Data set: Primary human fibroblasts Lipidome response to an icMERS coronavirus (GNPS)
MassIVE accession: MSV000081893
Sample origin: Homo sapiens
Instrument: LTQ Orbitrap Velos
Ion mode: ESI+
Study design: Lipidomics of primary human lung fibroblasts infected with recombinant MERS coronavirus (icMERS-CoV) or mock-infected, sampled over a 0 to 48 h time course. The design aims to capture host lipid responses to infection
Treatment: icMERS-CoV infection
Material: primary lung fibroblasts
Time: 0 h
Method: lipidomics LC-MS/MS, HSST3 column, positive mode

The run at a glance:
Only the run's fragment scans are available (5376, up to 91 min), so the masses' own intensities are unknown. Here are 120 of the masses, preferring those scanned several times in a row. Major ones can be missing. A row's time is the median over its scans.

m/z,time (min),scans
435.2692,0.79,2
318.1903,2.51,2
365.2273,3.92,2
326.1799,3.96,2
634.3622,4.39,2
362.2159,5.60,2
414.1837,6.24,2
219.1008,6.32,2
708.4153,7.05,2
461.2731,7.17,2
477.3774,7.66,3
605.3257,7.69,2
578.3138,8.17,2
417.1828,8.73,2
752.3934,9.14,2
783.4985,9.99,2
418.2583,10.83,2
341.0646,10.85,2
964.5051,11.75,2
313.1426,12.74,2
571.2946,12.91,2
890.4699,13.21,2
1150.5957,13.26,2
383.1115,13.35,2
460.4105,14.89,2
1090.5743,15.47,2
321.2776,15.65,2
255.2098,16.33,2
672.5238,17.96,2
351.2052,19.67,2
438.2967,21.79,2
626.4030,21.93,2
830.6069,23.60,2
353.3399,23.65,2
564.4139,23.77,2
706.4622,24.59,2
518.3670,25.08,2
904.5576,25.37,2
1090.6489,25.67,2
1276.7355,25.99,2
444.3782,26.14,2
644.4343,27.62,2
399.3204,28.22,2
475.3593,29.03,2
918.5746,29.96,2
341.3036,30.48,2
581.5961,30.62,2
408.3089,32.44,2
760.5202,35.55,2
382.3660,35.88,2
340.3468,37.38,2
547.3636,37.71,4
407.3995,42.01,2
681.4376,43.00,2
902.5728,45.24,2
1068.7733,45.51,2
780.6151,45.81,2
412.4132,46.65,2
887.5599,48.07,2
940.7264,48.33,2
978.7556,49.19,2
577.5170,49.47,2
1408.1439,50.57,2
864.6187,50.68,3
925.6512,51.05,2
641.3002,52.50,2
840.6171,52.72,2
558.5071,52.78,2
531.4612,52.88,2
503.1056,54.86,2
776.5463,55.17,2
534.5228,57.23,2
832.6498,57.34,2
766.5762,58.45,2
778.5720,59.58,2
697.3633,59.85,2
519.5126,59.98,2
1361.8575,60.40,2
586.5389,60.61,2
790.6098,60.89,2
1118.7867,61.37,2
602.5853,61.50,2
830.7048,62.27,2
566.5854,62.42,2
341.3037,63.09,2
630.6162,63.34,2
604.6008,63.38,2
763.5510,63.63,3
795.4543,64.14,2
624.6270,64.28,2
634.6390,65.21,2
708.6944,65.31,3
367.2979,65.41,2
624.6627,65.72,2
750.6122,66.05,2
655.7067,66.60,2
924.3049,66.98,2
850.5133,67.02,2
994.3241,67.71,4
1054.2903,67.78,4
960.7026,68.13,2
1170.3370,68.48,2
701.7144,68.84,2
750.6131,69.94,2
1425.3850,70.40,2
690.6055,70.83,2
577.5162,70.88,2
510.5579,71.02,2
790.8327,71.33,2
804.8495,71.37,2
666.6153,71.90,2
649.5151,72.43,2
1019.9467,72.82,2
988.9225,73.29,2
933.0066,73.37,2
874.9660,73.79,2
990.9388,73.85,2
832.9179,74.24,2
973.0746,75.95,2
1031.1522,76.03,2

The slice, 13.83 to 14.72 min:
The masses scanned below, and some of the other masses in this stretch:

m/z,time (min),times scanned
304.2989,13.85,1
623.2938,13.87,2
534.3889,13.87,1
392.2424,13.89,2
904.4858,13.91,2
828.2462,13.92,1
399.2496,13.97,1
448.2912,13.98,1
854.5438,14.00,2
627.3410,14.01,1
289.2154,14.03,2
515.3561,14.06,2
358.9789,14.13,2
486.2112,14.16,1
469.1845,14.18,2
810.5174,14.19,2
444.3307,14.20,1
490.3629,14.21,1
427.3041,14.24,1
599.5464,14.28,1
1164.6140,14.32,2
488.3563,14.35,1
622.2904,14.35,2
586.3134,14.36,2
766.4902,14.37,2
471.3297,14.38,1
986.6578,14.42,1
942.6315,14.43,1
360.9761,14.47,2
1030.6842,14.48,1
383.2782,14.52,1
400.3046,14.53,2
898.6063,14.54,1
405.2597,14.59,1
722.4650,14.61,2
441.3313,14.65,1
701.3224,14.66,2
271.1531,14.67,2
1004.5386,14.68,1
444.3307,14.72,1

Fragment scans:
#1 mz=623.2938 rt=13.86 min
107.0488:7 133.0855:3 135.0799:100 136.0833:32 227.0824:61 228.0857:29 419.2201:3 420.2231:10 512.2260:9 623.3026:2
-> Low-mass fragments fit 135.0799 C9H11O+, 107.0488 C7H7O+.

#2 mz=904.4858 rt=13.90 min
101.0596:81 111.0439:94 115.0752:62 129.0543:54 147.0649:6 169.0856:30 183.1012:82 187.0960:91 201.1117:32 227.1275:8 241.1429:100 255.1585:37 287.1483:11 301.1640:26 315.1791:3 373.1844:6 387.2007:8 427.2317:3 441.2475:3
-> Low-mass fragments fit 147.0649 C6H11O4+, 129.0543 C6H9O3+, 115.0752 C6H11O2+, 111.0439 C6H7O2+, 101.0596 C5H9O2+.

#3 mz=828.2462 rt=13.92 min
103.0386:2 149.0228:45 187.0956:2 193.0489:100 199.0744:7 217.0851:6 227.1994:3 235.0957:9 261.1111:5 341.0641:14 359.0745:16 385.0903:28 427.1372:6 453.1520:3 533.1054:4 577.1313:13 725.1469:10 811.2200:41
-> Ion C43H42NO16+, likely [M+NH4]+ of C43H38O16; structure open. (p = 0.82).
Fragment ions:
  149.0228: C8H5O3+
  193.0489: C10H9O4+
  199.0744: C13H11O2+
  217.0851: C13H13O3+
  235.0957: C13H15O4+
  261.1111: C15H17O4+
  341.0641: C18H13O7+
  359.0745: C18H15O8+
  385.0903: C20H17O8+
  427.1372: C23H23O8+
  533.1054: C28H21O11+
  577.1313: C30H25O12+
  725.1469: C38H29O15+
  811.2200: C43H39O16+ (loss of NH3)

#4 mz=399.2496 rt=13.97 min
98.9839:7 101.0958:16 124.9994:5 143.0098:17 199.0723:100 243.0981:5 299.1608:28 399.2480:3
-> C18H39O7P, seen as [M+H]+. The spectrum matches Tri(butoxyethyl)phosphate, CCCCOCCOP(=O)(OCCOCCCC)OCCOCCCC (MSI level 2). Isomers are not excluded. Compound class: Organic acids and derivatives > Organic phosphoric acids and derivatives.
Fragment ions:
  98.9839: H4O4P+
  101.0958: C6H13O+
  124.9994: C2H6O4P+
  143.0098: C2H8O5P+
  199.0723: C6H16O5P+
  243.0981: C8H20O6P+
  299.1608: C12H28O6P+
  399.2480: precursor

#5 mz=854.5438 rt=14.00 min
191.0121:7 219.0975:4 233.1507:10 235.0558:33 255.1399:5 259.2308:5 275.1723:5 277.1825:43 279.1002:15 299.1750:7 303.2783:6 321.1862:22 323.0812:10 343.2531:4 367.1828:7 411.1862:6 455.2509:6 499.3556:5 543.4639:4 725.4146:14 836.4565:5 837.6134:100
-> Composition C42H80NO16+; not identified further. This scan alone may not settle the call.

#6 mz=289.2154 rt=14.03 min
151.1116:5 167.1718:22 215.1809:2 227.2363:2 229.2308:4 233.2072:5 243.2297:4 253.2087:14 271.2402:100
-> Composition C19H29O2+; not identified further. This scan alone may not settle the call. Some main peaks are unassigned, so the spectrum may be mixed.

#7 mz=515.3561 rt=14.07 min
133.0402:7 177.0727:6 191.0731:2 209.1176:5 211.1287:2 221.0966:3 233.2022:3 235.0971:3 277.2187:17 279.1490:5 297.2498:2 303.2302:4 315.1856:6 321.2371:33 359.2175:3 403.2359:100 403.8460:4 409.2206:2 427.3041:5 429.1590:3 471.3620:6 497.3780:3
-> Composition C28H51O8+; not identified further. This scan alone may not settle the call.

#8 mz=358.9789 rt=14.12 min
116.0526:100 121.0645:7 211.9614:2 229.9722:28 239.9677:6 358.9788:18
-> Likely aluminium adduct ion: AlC15H8O7S+. (p = 0.62)

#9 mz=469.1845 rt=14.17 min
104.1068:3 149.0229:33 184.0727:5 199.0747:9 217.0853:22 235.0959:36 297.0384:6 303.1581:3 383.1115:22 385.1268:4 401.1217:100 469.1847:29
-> Ion formula probably C26H29O8+. (p = 0.76).
Fragment ions:
  149.0229: C8H5O3+
  199.0747: C13H11O2+
  217.0853: C13H13O3+
  235.0959: C13H15O4+
  297.0384: C16H9O6+
  383.1115: C21H19O7+ (loss of C5H10O)
  401.1217: C21H21O8+ (loss of C5H8)
  469.1847: precursor

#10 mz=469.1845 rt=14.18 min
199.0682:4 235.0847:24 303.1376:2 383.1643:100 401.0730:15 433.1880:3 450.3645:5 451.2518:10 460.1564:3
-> Ion formula probably C26H29O8+. This scan alone may not settle the call.

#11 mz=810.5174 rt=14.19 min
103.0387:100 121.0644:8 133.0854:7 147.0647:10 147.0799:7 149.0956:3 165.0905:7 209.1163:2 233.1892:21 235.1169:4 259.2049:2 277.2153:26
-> Ion C40H76NO15+, likely [M+NH4]+ of C40H72O15; structure open. (p = 0.98). Class: Benzene and substituted derivatives.
Candidates for C40H72O15 [M+NH4]+, with the chance of each:
  0.25 CCCCCCCCc1ccc(OCCOCCOCCOCCOCCOCCOCCOCCOCCOCCOCCOCCOCC(=O)O)cc1
  0.13 CC(C)(C)CC(C)(C)c1ccc(OCCOCCOCCOCCOCCOCCOCCOCCOCCOCCOCCOCCOCC(=O)O)cc1 (in silico)
  0.62 other
Fragment ions:
  103.0387: C4H7O3+
  121.0644: C8H9O+
  133.0854: C6H13O3+
  147.0647: C6H11O4+
  147.0799: C10H11O+
  165.0905: C10H13O2+
  233.1892: C16H25O+
  277.2153: C18H29O2+

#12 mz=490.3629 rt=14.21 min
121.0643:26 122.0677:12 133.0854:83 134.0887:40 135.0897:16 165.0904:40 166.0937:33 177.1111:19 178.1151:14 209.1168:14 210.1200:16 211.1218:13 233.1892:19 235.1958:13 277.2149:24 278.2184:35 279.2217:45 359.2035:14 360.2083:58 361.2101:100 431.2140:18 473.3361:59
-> Formula candidates: C28H48N3O4+ 0.45. Losses from the precursor: NH3 to 473.3361. Low-mass fragments fit 133.0854 C6H13O3+, 121.0643 C8H9O+. Commonly read as 133.0854 (polyethylene glycol unit), though other structures fit.

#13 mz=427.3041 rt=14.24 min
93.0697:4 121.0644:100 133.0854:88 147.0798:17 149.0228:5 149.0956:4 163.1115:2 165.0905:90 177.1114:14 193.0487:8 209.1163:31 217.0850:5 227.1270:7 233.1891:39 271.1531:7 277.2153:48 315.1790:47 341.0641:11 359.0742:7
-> [M+H]+ of C24H42O6; best candidate, uncertain: CC(C)(C)CC(C)(C)c1ccc(OCCOCCOCCOCCOCCO)cc1. (p = 0.54). Class: Benzene and substituted derivatives. This scan alone may not settle the call.
Candidates for C24H42O6 [M+H]+, with the chance of each:
  0.54 CC(C)(C)CC(C)(C)c1ccc(OCCOCCOCCOCCOCCO)cc1
  0.03 CCCCCC(C)(C)c1ccc(OCCOCCOCCOCCOCCO)cc1
  0.43 other
Fragment ions:
  121.0644: C8H9O+
  147.0798: C10H11O+
  149.0228: C8H5O3+
  165.0905: C10H13O2+
  193.0487: C10H9O4+
  209.1163: C12H17O3+
  217.0850: C13H13O3+
  227.1270: C12H19O4+
  233.1891: C16H25O+
  271.1531: C14H23O5+
  277.2153: C18H29O2+
  315.1790: C16H27O6+

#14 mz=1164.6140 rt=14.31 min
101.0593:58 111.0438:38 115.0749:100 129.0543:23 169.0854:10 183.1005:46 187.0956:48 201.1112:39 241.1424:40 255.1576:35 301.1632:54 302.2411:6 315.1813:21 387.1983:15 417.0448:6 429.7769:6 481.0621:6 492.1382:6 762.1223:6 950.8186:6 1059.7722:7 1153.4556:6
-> Ion formula probably C56H94NO24+. (p = 0.56).
Fragment ions:
  101.0593: C5H9O2+
  111.0438: C6H7O2+
  115.0749: C6H11O2+
  129.0543: C6H9O3+
  169.0854: C9H13O3+
  183.1005: C10H15O3+
  187.0956: C9H15O4+
  201.1112: C10H17O4+
  241.1424: C13H21O4+
  255.1576: C14H23O4+
  301.1632: C15H25O6+
  315.1813: C19H25NO3+•
  387.1983: C29H25N+•
  417.0448: C19H13O11+

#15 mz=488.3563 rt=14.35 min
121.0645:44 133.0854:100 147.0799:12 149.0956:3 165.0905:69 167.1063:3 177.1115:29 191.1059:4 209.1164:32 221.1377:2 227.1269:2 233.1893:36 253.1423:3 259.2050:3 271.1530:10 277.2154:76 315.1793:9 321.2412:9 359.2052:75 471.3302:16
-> [M+NH4]+ of C26H46O7; a weak lead is CC(C)(C)CC(C)(C)c1ccc(OCCOCCOCCOCCOCCOCCO)cc1 or something close to it. (p = 0.53). Class: Benzene and substituted derivatives.
Candidates for C26H46O7 [M+NH4]+, with the chance of each:
  0.42 CC(C)(C)CC(C)(C)c1ccc(OCCOCCOCCOCCOCCOCCO)cc1
  0.58 other
Fragment ions:
  121.0645: C8H9O+
  147.0799: C10H11O+
  165.0905: C10H13O2+
  191.1059: C12H15O2+
  209.1164: C12H17O3+
  233.1893: C16H25O+
  271.1530: C14H23O5+
  315.1793: C16H27O6+
  359.2052: C18H31O7+
  471.3302: C26H47O7+ (loss of NH3)

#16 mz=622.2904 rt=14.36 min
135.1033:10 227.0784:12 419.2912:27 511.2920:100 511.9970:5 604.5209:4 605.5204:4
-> Composition C36H45ClNO6+; not identified further. (p = 0.94). Class: Benzene and substituted derivatives. This scan alone may not settle the call.
Fragment ions:
  227.0784: C10H13NO5+•
  511.2920: C30H41NO6+•

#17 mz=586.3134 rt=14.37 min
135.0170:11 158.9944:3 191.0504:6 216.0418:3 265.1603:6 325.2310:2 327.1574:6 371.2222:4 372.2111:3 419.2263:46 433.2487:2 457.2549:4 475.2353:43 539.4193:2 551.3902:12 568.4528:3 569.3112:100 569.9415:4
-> Composition C36H44NO6+; not identified further. (p = 0.96). Class: Benzene and substituted derivatives. This scan alone may not settle the call.
Fragment ions:
  327.1574: C20H23O4+
  371.2222: C23H31O4+
  475.2353: C29H33NO5+•
  569.3112: C36H43NO5+•

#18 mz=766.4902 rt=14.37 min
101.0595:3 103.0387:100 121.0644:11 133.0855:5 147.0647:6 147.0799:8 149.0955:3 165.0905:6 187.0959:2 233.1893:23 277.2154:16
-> [M+NH4]+ of C38H68O14; a weak lead is CCCCCCCCc1ccc(OCCOCCOCCOCCOCCOCCOCCOCCOCCOCCOCCOCC(=O)O)cc1 or something close to it. (p = 0.51).
Candidates for C38H68O14 [M+NH4]+, with the chance of each:
  0.20 CCCCCCCCc1ccc(OCCOCCOCCOCCOCCOCCOCCOCCOCCOCCOCCOCC(=O)O)cc1
  0.13 CC(C)(C)CC(C)(C)c1ccc(OCCOCCOCCOCCOCCOCCOCCOCCOCCOCCOCCOCC(=O)O)cc1 (in silico)
  0.67 other
Fragment ions:
  103.0387: C4H7O3+
  121.0644: C8H9O+
  133.0855: C6H13O3+
  147.0647: C6H11O4+
  147.0799: C10H11O+
  165.0905: C10H13O2+
  233.1893: C16H25O+
  277.2154: C18H29O2+

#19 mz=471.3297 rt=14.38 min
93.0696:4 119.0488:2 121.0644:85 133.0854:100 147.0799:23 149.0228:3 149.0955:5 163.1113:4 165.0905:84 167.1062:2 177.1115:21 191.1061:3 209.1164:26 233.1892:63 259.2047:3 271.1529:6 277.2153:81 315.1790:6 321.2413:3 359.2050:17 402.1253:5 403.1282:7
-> Comes out with scan 15, and the two masses fit one molecule, C26H46O7, as [M+NH4]+ there and [M+H]+ here. [M+H]+ of C26H46O7; a weak lead is CC(C)(C)CC(C)(C)c1ccc(OCCOCCOCCOCCOCCOCCO)cc1 or something close to it. (p = 0.52). Class: Benzene and substituted derivatives.
Candidates for C26H46O7 [M+H]+, with the chance of each:
  0.48 CC(C)(C)CC(C)(C)c1ccc(OCCOCCOCCOCCOCCOCCO)cc1
  0.52 other
Fragment ions:
  121.0644: C8H9O+
  147.0799: C10H11O+
  149.0955: C10H13O+
  165.0905: C10H13O2+
  209.1164: C12H17O3+
  233.1892: C16H25O+
  271.1529: C14H23O5+
  277.2153: C18H29O2+
  315.1790: C16H27O6+
  359.2050: C18H31O7+

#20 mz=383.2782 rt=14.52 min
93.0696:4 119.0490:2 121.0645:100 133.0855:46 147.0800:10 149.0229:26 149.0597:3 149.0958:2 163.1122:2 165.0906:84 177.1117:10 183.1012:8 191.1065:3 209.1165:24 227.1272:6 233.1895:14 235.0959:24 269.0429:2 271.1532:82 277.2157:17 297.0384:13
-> Ion C22H39O5+, likely [M+H]+ of C22H38O5; structure open. (p = 0.98). Class: Benzene and substituted derivatives.
Candidates for C22H38O5 [M+H]+, with the chance of each:
  0.55 Triton X-45(n=4), CC(C)(C)CC(C)(C)c1ccc(OCCOCCOCCOCCO)cc1
  0.45 other
Fragment ions:
  121.0645: C8H9O+
  147.0800: C10H11O+
  149.0229: C8H5O3+
  165.0906: C10H13O2+
  183.1012: C10H15O3+
  209.1165: C12H17O3+
  227.1272: C12H19O4+
  233.1895: C16H25O+
  271.1532: C14H23O5+
  277.2157: C18H29O2+

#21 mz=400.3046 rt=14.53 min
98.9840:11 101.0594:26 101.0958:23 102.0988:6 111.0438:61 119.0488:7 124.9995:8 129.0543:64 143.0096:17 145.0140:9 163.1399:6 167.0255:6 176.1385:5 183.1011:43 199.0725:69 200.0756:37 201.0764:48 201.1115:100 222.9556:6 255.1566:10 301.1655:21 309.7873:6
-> Composition C22H42NO5+; not identified further. (p = 0.92).
Fragment ions:
  101.0594: C5H9O2+
  101.0958: C6H13O+
  111.0438: C6H7O2+
  119.0488: C8H7O+
  129.0543: C6H9O3+
  183.1011: C10H15O3+
  201.1115: C10H17O4+

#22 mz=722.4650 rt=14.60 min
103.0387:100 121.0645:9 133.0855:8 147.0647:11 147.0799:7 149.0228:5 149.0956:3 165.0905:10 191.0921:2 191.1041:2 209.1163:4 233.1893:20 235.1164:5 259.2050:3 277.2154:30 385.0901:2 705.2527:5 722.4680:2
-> [M+NH4]+ of C36H64O13; a weak lead is CCCCCCCCc1ccc(OCCOCCOCCOCCOCCOCCOCCOCCOCCOCCOCC(=O)O)cc1 or something close to it. (p = 0.51).
Fragment ions:
  103.0387: C4H7O3+
  121.0645: C8H9O+
  133.0855: C6H13O3+
  147.0647: C6H11O4+
  147.0799: C10H11O+
  149.0228: C8H5O3+
  165.0905: C10H13O2+
  233.1893: C16H25O+
  235.1164: C10H19O6+
  277.2154: C18H29O2+
  722.4680: precursor

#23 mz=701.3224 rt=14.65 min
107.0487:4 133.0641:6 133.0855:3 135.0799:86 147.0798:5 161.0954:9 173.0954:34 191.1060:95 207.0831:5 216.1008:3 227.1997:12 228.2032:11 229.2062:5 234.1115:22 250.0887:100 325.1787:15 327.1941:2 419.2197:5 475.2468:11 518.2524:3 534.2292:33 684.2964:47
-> Losses from the precursor: NH3 to 684.2964. Low-mass fragments fit 135.0799 C9H11O+.

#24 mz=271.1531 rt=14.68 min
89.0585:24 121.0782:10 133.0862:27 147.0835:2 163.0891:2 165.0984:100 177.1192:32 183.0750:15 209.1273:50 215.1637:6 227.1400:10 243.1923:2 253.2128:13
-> Composition C14H23O5+; not identified further. This scan alone may not settle the call. Some main peaks are unassigned, so the spectrum may be mixed.

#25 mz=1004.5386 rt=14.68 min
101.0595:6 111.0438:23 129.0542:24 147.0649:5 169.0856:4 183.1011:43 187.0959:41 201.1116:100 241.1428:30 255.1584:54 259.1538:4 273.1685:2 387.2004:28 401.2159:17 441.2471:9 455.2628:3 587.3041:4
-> Ion formula probably C49H82NO20+. (p = 0.61).
Fragment ions:
  101.0595: C5H9O2+
  111.0438: C6H7O2+
  129.0542: C6H9O3+
  147.0649: C6H11O4+
  169.0856: C9H13O3+
  183.1011: C10H15O3+
  187.0959: C9H15O4+
  201.1116: C10H17O4+
  241.1428: C13H21O4+
  255.1584: C14H23O4+
  387.2004: C19H31O8+
  401.2159: C20H33O8+
  441.2471: C23H37O8+

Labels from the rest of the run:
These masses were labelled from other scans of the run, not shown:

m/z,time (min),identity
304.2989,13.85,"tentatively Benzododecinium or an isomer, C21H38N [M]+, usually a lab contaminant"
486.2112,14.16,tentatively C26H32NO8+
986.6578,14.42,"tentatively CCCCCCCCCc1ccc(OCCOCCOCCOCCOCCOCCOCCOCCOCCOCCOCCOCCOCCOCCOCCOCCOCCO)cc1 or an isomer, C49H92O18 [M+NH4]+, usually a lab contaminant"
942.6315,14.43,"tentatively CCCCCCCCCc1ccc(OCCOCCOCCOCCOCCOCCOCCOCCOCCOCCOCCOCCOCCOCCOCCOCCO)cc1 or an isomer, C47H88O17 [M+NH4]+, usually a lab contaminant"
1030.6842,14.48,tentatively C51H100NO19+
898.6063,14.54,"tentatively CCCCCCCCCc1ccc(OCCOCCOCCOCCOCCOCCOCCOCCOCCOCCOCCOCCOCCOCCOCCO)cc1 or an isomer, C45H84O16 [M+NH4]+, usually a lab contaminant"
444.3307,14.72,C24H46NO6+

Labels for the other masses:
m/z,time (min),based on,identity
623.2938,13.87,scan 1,unassigned
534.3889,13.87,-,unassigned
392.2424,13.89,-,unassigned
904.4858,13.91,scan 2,unassigned
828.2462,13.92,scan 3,probably C43H38O16 [M+NH4]+
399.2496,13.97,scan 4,"putatively Tri(butoxyethyl)phosphate, C18H39O7P [M+H]+, usually a lab contaminant"
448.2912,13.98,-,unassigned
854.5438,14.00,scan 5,probably C42H80NO16+
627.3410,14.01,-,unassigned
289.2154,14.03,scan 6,probably C19H29O2+ (the spectrum may be mixed)
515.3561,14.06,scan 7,probably C28H51O8+
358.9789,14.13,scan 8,probably an aluminium adduct ion
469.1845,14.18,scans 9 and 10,tentatively C26H29O8+
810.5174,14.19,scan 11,probably C40H72O15 [M+NH4]+
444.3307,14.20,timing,"probably [M+NH4]+ of the molecule that gives 427.3041 (tentatively CC(C)(C)CC(C)(C)c1ccc(OCCOCCOCCOCCOCCO)cc1), usually a lab contaminant"
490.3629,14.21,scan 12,unassigned
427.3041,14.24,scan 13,"tentatively CC(C)(C)CC(C)(C)c1ccc(OCCOCCOCCOCCOCCO)cc1, C24H42O6 [M+H]+, usually a lab contaminant"
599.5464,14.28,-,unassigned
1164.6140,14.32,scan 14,tentatively C56H94NO24+
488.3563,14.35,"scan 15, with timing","probably [M+NH4]+ of the molecule that gives 471.3297 (C26H46O7), usually a lab contaminant"
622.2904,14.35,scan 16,probably C36H45ClNO6+
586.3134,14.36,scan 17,probably C36H44NO6+
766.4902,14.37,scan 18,"tentatively CCCCCCCCc1ccc(OCCOCCOCCOCCOCCOCCOCCOCCOCCOCCOCCOCC(=O)O)cc1 or an isomer, C38H68O14 [M+NH4]+, usually a lab contaminant"
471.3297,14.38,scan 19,"tentatively CC(C)(C)CC(C)(C)c1ccc(OCCOCCOCCOCCOCCOCCO)cc1 or an isomer, C26H46O7 [M+H]+, usually a lab contaminant"
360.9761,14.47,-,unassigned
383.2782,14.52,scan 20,probably C22H38O5 [M+H]+
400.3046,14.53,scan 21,C22H42NO5+
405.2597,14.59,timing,probably [M+Na]+ of the molecule that gives 383.2782 (C22H38O5)
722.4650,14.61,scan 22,"tentatively CCCCCCCCc1ccc(OCCOCCOCCOCCOCCOCCOCCOCCOCCOCCOCC(=O)O)cc1 or an isomer, C36H64O13 [M+NH4]+, usually a lab contaminant"
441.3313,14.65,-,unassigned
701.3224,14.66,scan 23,unassigned
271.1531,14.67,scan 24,probably C14H23O5+ (the spectrum may be mixed)
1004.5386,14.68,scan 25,tentatively C49H82NO20+

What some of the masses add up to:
- At 14.24 min, 2 masses probably come from one molecule, tentatively CC(C)(C)CC(C)(C)c1ccc(OCCOCCOCCOCCOCCO)cc1 (C24H42O6), usually a lab contaminant: 427.3041 [M+H]+ and 444.3307 [M+NH4]+.
- At 14.38 min, 2 masses probably come from one molecule, tentatively CC(C)(C)CC(C)(C)c1ccc(OCCOCCOCCOCCOCCOCCO)cc1 or an isomer (C26H46O7), usually a lab contaminant: 471.3297 [M+H]+ and 488.3563 [M+NH4]+.
- At 14.52 min, 2 masses probably come from one molecule, C22H38O5: 383.2782 [M+H]+ and 405.2597 [M+Na]+.